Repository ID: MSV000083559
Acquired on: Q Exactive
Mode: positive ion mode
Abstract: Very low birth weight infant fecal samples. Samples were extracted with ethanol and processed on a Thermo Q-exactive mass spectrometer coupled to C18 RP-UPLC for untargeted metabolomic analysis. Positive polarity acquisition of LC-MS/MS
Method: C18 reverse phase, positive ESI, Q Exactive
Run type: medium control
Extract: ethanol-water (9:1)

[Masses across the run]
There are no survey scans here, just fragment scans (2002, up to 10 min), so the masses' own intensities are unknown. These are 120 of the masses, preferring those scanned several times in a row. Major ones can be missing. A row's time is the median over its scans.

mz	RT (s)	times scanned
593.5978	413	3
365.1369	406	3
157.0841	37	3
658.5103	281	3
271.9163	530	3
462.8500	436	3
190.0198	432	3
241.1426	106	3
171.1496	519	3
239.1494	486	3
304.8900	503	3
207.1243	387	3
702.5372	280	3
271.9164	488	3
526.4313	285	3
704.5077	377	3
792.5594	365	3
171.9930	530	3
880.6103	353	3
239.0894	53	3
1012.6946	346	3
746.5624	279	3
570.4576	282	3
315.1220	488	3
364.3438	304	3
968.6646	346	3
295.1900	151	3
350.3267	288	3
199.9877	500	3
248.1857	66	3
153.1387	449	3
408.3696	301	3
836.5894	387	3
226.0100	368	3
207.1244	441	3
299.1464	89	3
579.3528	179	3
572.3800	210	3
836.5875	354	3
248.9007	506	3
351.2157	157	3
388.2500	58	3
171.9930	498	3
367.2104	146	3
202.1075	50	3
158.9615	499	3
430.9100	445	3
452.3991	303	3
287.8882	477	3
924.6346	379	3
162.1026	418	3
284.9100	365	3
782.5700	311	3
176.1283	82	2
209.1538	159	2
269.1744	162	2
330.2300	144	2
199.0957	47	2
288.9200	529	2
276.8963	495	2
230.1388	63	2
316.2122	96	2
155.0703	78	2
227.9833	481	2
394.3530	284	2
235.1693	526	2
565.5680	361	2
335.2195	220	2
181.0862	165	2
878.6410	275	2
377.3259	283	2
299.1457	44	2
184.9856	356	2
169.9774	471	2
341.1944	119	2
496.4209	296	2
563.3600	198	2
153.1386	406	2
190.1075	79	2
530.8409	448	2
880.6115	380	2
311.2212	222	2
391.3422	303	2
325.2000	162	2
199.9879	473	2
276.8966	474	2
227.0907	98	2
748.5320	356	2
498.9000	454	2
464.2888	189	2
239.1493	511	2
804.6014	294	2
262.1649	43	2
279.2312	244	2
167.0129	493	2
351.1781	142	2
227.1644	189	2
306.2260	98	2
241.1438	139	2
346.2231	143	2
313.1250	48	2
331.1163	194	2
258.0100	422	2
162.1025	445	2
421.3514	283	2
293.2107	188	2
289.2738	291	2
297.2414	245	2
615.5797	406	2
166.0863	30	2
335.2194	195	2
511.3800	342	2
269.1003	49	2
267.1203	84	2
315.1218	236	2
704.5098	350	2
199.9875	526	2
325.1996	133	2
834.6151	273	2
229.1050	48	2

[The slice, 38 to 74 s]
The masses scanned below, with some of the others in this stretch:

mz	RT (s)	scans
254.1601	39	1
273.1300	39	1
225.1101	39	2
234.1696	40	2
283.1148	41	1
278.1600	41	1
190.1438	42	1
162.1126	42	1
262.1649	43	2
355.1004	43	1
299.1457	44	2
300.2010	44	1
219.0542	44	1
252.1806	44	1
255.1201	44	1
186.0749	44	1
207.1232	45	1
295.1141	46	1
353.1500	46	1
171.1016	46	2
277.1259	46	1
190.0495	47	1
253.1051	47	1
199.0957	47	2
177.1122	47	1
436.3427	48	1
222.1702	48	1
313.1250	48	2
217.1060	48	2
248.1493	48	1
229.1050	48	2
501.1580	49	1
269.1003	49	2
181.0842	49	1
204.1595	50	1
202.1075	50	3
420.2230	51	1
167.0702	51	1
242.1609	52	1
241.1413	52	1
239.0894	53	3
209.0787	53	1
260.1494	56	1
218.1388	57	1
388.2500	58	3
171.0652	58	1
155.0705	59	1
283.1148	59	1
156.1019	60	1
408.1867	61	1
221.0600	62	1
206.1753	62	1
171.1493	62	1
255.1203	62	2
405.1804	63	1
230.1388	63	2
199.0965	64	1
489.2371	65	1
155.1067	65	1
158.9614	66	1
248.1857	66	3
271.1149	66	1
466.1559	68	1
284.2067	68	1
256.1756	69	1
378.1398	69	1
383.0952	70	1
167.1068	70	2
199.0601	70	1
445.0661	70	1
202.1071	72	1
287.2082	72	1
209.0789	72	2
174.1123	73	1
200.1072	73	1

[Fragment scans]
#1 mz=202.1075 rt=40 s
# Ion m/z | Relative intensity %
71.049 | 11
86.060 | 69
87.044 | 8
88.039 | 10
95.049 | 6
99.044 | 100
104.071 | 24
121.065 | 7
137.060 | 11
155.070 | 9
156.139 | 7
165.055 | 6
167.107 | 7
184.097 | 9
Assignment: Ion formula C9H16NO4+; adduct and structure open.
Fragment ions: 184.097 C9H14NO3+ (loss of H2O); 155.070 C8H11O3+ (loss of CH5NO); 137.060 C8H9O2+; 121.065 C8H9O+; 104.071 C4H10NO2+ (loss of C5H6O2); 99.044 C5H7O2+; 95.049 C6H7O+; 88.039 C3H6NO2+; 87.044 C4H7O2+; 86.060 C4H8NO+; 71.049 C4H7O+

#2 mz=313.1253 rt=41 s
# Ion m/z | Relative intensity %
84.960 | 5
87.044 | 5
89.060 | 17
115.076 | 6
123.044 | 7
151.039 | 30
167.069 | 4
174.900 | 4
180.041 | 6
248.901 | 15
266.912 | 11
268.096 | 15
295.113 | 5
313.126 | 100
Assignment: By mass alone: 89.060 C4H9O2+, 87.044 C4H7O2+.

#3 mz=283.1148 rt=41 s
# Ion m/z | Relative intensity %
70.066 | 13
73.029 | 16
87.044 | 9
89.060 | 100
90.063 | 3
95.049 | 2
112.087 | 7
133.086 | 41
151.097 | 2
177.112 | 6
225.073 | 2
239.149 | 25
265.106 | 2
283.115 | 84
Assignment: By mass alone: 89.060 C4H9O2+, 87.044 C4H7O2+, 73.029 C3H5O2+, 70.066 C4H8N+.

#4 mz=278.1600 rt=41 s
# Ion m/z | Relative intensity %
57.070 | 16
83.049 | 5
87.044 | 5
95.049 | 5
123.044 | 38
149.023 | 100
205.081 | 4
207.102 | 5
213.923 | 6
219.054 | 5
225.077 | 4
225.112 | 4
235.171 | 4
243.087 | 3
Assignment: Tentative composition C12H24NO6+. This scan alone may not settle the call.
Fragment ions: 225.112 C12H17O4+ (loss of 2 H2O + NH3); 207.102 C12H15O3+; 149.023 C8H5O3+; 123.044 C7H7O2+; 95.049 C6H7O+; 87.044 C4H7O2+; 83.049 C5H7O+; 57.070 C4H9+

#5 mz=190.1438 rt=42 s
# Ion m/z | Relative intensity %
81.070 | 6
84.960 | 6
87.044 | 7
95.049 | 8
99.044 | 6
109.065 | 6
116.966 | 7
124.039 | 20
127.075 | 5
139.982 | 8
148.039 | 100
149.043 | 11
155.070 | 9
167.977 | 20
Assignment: C9H20NO3+; most likely C9H16O3 as [M+NH4]+. No structure assigned. Some main peaks are unassigned, so the spectrum may be mixed.

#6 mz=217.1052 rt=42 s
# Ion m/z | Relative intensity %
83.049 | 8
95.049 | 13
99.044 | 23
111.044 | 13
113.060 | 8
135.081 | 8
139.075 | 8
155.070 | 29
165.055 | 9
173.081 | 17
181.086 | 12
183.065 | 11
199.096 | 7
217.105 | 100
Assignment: Tentative composition C9H14N4NaO+. This scan alone may not settle the call.

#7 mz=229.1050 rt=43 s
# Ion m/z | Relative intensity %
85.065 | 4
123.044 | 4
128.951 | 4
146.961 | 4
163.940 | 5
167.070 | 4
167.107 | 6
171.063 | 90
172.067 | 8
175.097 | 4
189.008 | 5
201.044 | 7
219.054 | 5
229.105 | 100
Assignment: C9H18NaO5+; most likely C9H18O5 as [M+Na]+. No structure assigned.
Fragment ions: 229.105 C9H18NaO5+ precursor; 175.097 C8H15O4+ (loss of CH3NaO); 171.063 C6H12NaO4+ (loss of C3H6O); 123.044 C7H7O2+; 85.065 C5H9O+

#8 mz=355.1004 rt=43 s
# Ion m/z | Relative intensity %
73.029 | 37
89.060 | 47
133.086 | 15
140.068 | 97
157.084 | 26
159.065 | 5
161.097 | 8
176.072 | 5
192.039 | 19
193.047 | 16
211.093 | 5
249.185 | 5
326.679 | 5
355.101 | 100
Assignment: Ion formula C14H20NaO9+; adduct and structure open. Likely class: Organooxygen compounds. This scan alone may not settle the call.
Fragment ions: 355.101 C14H20NaO9+ precursor; 211.093 C9H16NaO4+; 193.047 C8H10NaO4+; 192.039 C8H9NaO4+•; 161.097 C11H13O+; 159.065 C7H11O4+; 157.084 C6H14NaO3+; 133.086 C6H13O3+; 89.060 C4H9O2+; 73.029 C3H5O2+

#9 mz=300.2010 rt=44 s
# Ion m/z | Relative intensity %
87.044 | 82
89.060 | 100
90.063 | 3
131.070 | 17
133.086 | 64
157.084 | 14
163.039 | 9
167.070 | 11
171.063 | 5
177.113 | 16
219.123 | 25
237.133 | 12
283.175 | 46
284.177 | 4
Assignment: [M+NH4]+ of C12H26O7, probably Hexaethylene glycol, OCCOCCOCCOCCOCCOCCO. Likely class: Organooxygen compounds.
Structure candidates for C12H26O7 [M+NH4]+, most likely first: 85% Hexaethylene glycol, OCCOCCOCCOCCOCCOCCO; 15% not listed
Fragment ions: 283.175 C12H27O7+ (loss of NH3); 237.133 C10H21O6+ (piece *OCCOCCOCCOCCOCCO); 219.123 C10H19O5+; 133.086 C6H13O3+ (piece *CCOCCOCCO); 131.070 C6H11O3+; 89.060 C4H9O2+ (piece *CCOCCO); 87.044 C4H7O2+

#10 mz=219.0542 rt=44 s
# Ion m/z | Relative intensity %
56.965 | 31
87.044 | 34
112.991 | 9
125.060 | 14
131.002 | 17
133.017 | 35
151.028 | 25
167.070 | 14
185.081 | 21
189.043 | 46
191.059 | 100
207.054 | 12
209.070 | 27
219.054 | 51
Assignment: Reads as calcium adduct ion (CaC7H15O5+). This scan alone may not settle the call.

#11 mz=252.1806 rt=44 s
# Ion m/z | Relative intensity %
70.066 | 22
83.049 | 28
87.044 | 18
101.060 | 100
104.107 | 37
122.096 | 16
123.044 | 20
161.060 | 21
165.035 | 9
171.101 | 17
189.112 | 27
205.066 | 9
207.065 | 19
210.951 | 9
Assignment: Tentative composition C11H26NO5+.
Fragment ions: 189.112 C9H17O4+; 171.101 C9H15O3+; 123.044 C7H7O2+; 101.060 C5H9O2+; 87.044 C4H7O2+; 83.049 C5H7O+

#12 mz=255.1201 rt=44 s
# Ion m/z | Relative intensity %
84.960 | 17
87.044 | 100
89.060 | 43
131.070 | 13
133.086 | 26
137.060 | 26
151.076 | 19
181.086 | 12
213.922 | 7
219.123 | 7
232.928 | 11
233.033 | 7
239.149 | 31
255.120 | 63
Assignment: C11H20NaO5+; most likely C11H20O5 as [M+Na]+. No structure assigned. This scan alone may not settle the call.
Fragment ions: 255.120 C11H20NaO5+ precursor; 219.123 C10H19O5+ (loss of CHNa); 181.086 C10H13O3+; 151.076 C9H11O2+; 137.060 C8H9O2+; 133.086 C6H13O3+; 131.070 C6H11O3+; 89.060 C4H9O2+; 87.044 C4H7O2+

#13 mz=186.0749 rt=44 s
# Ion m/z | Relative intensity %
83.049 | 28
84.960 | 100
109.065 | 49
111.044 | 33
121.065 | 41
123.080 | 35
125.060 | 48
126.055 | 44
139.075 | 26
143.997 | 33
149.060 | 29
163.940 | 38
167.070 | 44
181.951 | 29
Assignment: Tentative composition C8H12NO4+. This scan alone may not settle the call.

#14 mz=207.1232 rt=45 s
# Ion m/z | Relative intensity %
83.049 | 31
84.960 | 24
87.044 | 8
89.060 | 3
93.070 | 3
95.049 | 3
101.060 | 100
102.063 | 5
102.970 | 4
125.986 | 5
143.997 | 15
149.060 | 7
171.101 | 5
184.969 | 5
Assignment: Elutes with scan 7, and the two masses fit one molecule, C9H18O5, as [M+Na]+ there and [M+H]+ here. That would make the ion C9H19O5+.
Fragment ions: 171.101 C9H15O3+ (loss of 2 H2O); 101.060 C5H9O2+; 87.044 C4H7O2+; 83.049 C5H7O+

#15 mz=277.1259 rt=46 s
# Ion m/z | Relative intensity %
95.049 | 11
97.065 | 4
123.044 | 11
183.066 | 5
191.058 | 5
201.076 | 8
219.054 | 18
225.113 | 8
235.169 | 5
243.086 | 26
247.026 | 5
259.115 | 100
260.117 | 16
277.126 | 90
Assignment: C10H22NaO7+; most likely C10H22O7 as [M+Na]+. No structure assigned. This scan alone may not settle the call.
Fragment ions: 277.126 C10H22NaO7+ precursor; 259.115 C10H20NaO6+ (loss of H2O); 123.044 C7H7O2+; 97.065 C6H9O+; 95.049 C6H7O+

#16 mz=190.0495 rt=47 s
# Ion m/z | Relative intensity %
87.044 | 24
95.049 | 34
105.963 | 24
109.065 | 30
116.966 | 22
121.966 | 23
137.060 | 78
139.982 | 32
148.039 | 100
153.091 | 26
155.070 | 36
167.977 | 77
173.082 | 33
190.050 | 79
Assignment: C10H8NO3+; most likely C10H7NO3 as [M+H]+. No structure assigned. Some main peaks are unassigned, so the spectrum may be mixed.

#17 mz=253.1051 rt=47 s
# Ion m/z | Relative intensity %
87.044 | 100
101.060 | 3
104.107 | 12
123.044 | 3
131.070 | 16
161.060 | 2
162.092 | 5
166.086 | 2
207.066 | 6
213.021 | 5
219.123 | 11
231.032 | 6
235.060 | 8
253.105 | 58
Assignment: Tentative composition C11H18NaO5+. This ion alone may not settle the call.
Fragment ions: 253.105 C11H18NaO5+ precursor; 131.070 C6H11O3+; 87.044 C4H7O2+

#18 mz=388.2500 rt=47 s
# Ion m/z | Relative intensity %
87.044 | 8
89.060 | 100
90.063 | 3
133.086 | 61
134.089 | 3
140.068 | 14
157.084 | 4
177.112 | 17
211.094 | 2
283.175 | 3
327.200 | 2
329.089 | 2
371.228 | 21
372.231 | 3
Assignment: By mass alone: 89.060 C4H9O2+, 87.044 C4H7O2+.

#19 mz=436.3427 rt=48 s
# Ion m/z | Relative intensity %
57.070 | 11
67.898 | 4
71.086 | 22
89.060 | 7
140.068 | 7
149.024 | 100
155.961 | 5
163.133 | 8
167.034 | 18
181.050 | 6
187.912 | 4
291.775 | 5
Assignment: C26H46NO4+; most likely C26H42O4 as [M+NH4]+. No structure assigned.
Structure candidates for C26H42O4 [M+NH4]+, most likely first: 11% Dinonyl phthalate, CCCCCCCCCOC(=O)c1ccccc1C(=O)OCCCCCCCCC; 5% Octyl decyl phthalate, CCCCCCCCCCOC(=O)c1ccccc1C(=O)OCCCCCCCC; 4% 1-O-heptyl 2-O-undecyl benzene-1,2-dicarboxylate, CCCCCCCCCCCOC(=O)c1ccccc1C(=O)OCCCCCCC; 3% bis(2-ethylheptyl) benzene-1,2-dicarboxylate, CCCCCC(CC)COC(=O)c1ccccc1C(=O)OCC(CC)CCCCC; 77% not listed
Fragment ions: 181.050 C9H9O4+; 167.034 C8H7O4+; 163.133 C8H19O3+; 149.024 C8H5O3+; 71.086 C5H11+; 57.070 C4H9+

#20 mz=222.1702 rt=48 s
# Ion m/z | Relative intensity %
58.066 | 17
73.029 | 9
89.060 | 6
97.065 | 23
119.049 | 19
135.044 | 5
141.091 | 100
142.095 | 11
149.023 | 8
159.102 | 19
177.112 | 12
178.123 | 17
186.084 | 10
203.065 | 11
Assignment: C10H24NO4+; most likely C10H20O4 as [M+NH4]+. No structure assigned.
Fragment ions: 177.112 C8H17O4+ (loss of C2H7N); 159.102 C8H15O3+; 141.091 C8H13O2+; 97.065 C6H9O+; 89.060 C4H9O2+; 73.029 C3H5O2+

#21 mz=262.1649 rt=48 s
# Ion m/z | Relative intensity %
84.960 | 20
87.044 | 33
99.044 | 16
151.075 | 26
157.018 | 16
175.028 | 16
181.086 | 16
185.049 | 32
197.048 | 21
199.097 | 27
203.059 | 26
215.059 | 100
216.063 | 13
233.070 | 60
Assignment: Ion formula C12H24NO5+; adduct and structure open. This scan alone may not settle the call. Some main peaks are unassigned, so the spectrum may be mixed.

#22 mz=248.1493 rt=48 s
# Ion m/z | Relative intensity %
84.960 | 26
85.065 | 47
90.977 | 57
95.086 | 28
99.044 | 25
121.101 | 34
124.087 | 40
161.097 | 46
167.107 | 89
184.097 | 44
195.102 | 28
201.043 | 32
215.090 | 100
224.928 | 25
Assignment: Ion formula C11H22NO5+; adduct and structure open. This scan alone may not settle the call.

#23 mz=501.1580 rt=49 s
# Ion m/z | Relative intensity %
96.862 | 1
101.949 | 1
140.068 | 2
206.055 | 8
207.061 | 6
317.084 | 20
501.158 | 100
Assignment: Tentatively COc1cc(OC)c(OC2OC(COC3OCC(O)(CO)C3O)C(O)C(O)C2O)c(OC)c1 or a related isomer (C20H30O13, [M+Na]+).
Fragment ions: 501.158 C20H30NaO13+ precursor; 317.084 C11H18NaO9+; 206.055 C9H11NaO4+•

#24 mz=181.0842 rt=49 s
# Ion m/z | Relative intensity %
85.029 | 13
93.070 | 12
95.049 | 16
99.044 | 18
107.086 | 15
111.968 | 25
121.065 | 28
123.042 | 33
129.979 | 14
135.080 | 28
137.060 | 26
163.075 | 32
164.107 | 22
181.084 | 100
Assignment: By mass alone: 107.086 C8H11+, 93.070 C7H9+, 85.029 C4H5O2+.

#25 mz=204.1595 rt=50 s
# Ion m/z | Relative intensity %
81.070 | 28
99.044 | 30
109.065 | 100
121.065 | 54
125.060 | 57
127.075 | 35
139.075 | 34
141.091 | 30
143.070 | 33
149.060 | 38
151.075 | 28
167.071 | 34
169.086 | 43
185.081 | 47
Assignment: Tentative composition C10H22NO3+. This scan alone may not settle the call.

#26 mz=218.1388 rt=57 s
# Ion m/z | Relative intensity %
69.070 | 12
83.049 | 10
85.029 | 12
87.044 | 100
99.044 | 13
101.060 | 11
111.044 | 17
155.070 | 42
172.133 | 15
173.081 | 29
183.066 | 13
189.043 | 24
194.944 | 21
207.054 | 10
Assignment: C10H20NO4+; most likely C10H16O4 as [M+NH4]+. No structure assigned.
Fragment ions: 173.081 C8H13O4+ (loss of C2H7N); 172.133 C9H18NO2+ (loss of CH2O2); 155.070 C8H11O3+; 111.044 C6H7O2+; 101.060 C5H9O2+; 99.044 C5H7O2+; 87.044 C4H7O2+; 85.029 C4H5O2+; 83.049 C5H7O+; 69.070 C5H9+

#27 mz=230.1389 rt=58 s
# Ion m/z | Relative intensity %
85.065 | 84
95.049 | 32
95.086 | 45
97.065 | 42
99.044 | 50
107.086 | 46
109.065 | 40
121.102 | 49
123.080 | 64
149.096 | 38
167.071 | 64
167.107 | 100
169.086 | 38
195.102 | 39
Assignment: C11H20NO4+; most likely C11H16O4 as [M+NH4]+. No structure assigned.
Fragment ions: 195.102 C11H15O3+ (loss of H2O + NH3); 169.086 C9H13O3+ (loss of C2H7NO); 167.107 C10H15O2+ (loss of CH5NO2); 167.071 C9H11O3+; 149.096 C10H13O+; 123.080 C8H11O+; 121.102 C9H13+; 109.065 C7H9O+; 107.086 C8H11+; 99.044 C5H7O2+; 97.065 C6H9O+; 95.086 C7H11+; 95.049 C6H7O+; 85.065 C5H9O+

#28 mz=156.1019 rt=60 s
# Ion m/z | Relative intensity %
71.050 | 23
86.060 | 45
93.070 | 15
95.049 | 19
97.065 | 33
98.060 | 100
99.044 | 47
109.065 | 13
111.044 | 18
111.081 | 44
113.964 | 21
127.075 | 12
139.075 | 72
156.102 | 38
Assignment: C8H14NO2+; most likely C8H13NO2 as [M+H]+. No structure assigned.
Fragment ions: 156.102 C8H14NO2+ precursor; 139.075 C8H11O2+ (loss of NH3); 127.075 C7H11O2+ (loss of CH3N); 111.081 C7H11O+ (loss of CH3NO); 111.044 C6H7O2+ (loss of C2H7N); 109.065 C7H9O+ (loss of CH5NO); 99.044 C5H7O2+ (loss of C3H7N); 98.060 C5H8NO+ (loss of C3H6O); 97.065 C6H9O+ (loss of C2H5NO); 95.049 C6H7O+ (loss of C2H7NO); 93.070 C7H9+ (loss of CH5NO2); 86.060 C4H8NO+ (loss of C4H6O); 71.050 C4H7O+ (loss of C4H7NO)

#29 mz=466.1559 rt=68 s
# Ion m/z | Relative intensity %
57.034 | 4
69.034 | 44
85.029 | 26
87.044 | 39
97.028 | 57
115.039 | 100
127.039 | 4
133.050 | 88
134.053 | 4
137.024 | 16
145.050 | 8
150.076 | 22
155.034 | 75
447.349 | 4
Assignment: Ion formula C18H28NO13+; adduct and structure open.
Fragment ions: 155.034 C7H7O4+; 150.076 C5H12NO4+; 145.050 C6H9O4+; 137.024 C7H5O3+; 133.050 C5H9O4+; 127.039 C6H7O3+; 115.039 C5H7O3+; 97.028 C5H5O2+; 87.044 C4H7O2+; 85.029 C4H5O2+; 69.034 C4H5O+; 57.034 C3H5O+

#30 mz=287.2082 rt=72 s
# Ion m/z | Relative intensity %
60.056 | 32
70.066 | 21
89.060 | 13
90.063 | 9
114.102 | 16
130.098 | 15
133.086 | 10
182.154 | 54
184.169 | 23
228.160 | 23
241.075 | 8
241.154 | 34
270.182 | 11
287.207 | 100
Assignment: Tentative composition C13H27N4O3+.
Fragment ions: 287.207 C13H27N4O3+ precursor; 270.182 C13H24N3O3+ (loss of NH3); 241.154 C12H21N2O3+ (loss of CH6N2); 228.160 C12H22NO3+ (loss of CH5N3); 184.169 C11H22NO+; 182.154 C11H20NO+; 130.098 C5H12N3O+; 114.102 C5H12N3+; 70.066 C4H8N+

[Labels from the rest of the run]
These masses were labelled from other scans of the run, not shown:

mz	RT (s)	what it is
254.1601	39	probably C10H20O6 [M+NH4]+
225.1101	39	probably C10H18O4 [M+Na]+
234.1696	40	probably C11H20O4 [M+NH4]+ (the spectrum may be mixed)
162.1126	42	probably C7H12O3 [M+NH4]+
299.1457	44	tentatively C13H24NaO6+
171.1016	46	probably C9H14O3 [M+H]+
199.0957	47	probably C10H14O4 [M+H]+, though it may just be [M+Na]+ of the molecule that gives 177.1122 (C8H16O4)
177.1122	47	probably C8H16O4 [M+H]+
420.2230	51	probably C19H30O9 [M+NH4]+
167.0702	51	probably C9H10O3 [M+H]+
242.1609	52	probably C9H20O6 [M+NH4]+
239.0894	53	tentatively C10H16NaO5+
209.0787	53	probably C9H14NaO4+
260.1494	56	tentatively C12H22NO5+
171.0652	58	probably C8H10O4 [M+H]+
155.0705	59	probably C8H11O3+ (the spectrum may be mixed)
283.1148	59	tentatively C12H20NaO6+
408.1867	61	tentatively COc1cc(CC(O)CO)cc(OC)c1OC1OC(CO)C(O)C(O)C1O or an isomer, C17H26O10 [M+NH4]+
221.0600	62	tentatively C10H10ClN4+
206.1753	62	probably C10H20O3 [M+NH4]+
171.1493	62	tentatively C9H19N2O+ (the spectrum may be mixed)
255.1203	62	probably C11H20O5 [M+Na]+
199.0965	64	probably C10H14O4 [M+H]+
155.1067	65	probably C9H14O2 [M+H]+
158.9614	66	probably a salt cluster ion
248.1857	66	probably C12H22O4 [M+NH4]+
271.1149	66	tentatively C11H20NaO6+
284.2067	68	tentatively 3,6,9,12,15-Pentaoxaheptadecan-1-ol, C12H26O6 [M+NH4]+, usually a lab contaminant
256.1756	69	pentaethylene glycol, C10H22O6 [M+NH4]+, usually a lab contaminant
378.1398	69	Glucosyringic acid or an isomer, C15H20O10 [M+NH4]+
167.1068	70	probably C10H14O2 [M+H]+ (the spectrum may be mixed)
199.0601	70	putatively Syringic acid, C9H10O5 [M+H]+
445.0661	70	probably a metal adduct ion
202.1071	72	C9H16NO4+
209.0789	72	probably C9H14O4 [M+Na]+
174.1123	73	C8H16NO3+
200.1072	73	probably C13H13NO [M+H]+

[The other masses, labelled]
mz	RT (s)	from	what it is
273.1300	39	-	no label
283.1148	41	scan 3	no label
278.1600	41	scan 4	tentatively C12H24NO6+
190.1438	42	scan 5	probably C9H16O3 [M+NH4]+ (the spectrum may be mixed)
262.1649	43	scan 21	probably C12H24NO5+ (the spectrum may be mixed)
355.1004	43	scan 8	probably C14H20NaO9+
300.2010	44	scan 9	likely Hexaethylene glycol, C12H26O7 [M+NH4]+, usually a lab contaminant
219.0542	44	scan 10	probably a calcium adduct ion
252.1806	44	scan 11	tentatively C11H26NO5+
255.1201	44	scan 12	probably C11H20O5 [M+Na]+
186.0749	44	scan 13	tentatively C8H12NO4+
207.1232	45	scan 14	probably C9H18O5 [M+H]+
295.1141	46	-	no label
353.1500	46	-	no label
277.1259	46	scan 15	probably C10H22O7 [M+Na]+
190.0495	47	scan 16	probably C10H7NO3 [M+H]+ (the spectrum may be mixed)
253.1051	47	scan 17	tentatively C11H18NaO5+
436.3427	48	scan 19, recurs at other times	probably C26H42O4 [M+NH4]+ (perhaps background, or a peak's tail)
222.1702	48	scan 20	probably C10H20O4 [M+NH4]+
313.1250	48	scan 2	no label
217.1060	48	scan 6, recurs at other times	tentatively C9H14N4NaO+ (perhaps background, or a peak's tail)
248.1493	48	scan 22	probably C11H22NO5+
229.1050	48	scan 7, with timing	probably [M+Na]+ of the molecule that gives 207.1232 (C9H18O5)
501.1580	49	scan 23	tentatively COc1cc(OC)c(OC2OC(COC3OCC(O)(CO)C3O)C(O)C(O)C2O)c(OC)c1 or an isomer, C20H30O13 [M+Na]+
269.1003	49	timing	probably [M+2Na-H]+ of the molecule that gives 242.1609 (C9H20O6)
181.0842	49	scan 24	no label
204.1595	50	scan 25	tentatively C10H22NO3+
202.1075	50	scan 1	C9H16NO4+
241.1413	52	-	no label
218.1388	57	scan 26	probably C10H16O4 [M+NH4]+
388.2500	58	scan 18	no label
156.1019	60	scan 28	probably C8H13NO2 [M+H]+
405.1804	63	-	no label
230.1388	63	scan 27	probably C11H16O4 [M+NH4]+
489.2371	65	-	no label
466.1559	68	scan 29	C18H28NO13+
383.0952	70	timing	probably [M+Na]+ of the molecule that gives 378.1398 (Glucosyringic acid or an isomer)
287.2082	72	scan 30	tentatively C13H27N4O3+

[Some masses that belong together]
- At 45 s, 2 masses probably come from one molecule, C9H18O5: 207.1232 [M+H]+ and 229.1050 [M+Na]+.
- At 52 s, 2 masses probably come from one molecule, C9H20O6: 242.1609 [M+NH4]+ and 269.1003 [M+2Na-H]+.
- At 69 s, 2 masses probably come from one molecule, Glucosyringic acid or an isomer (C15H20O10): 378.1398 [M+NH4]+ and 383.0952 [M+Na]+.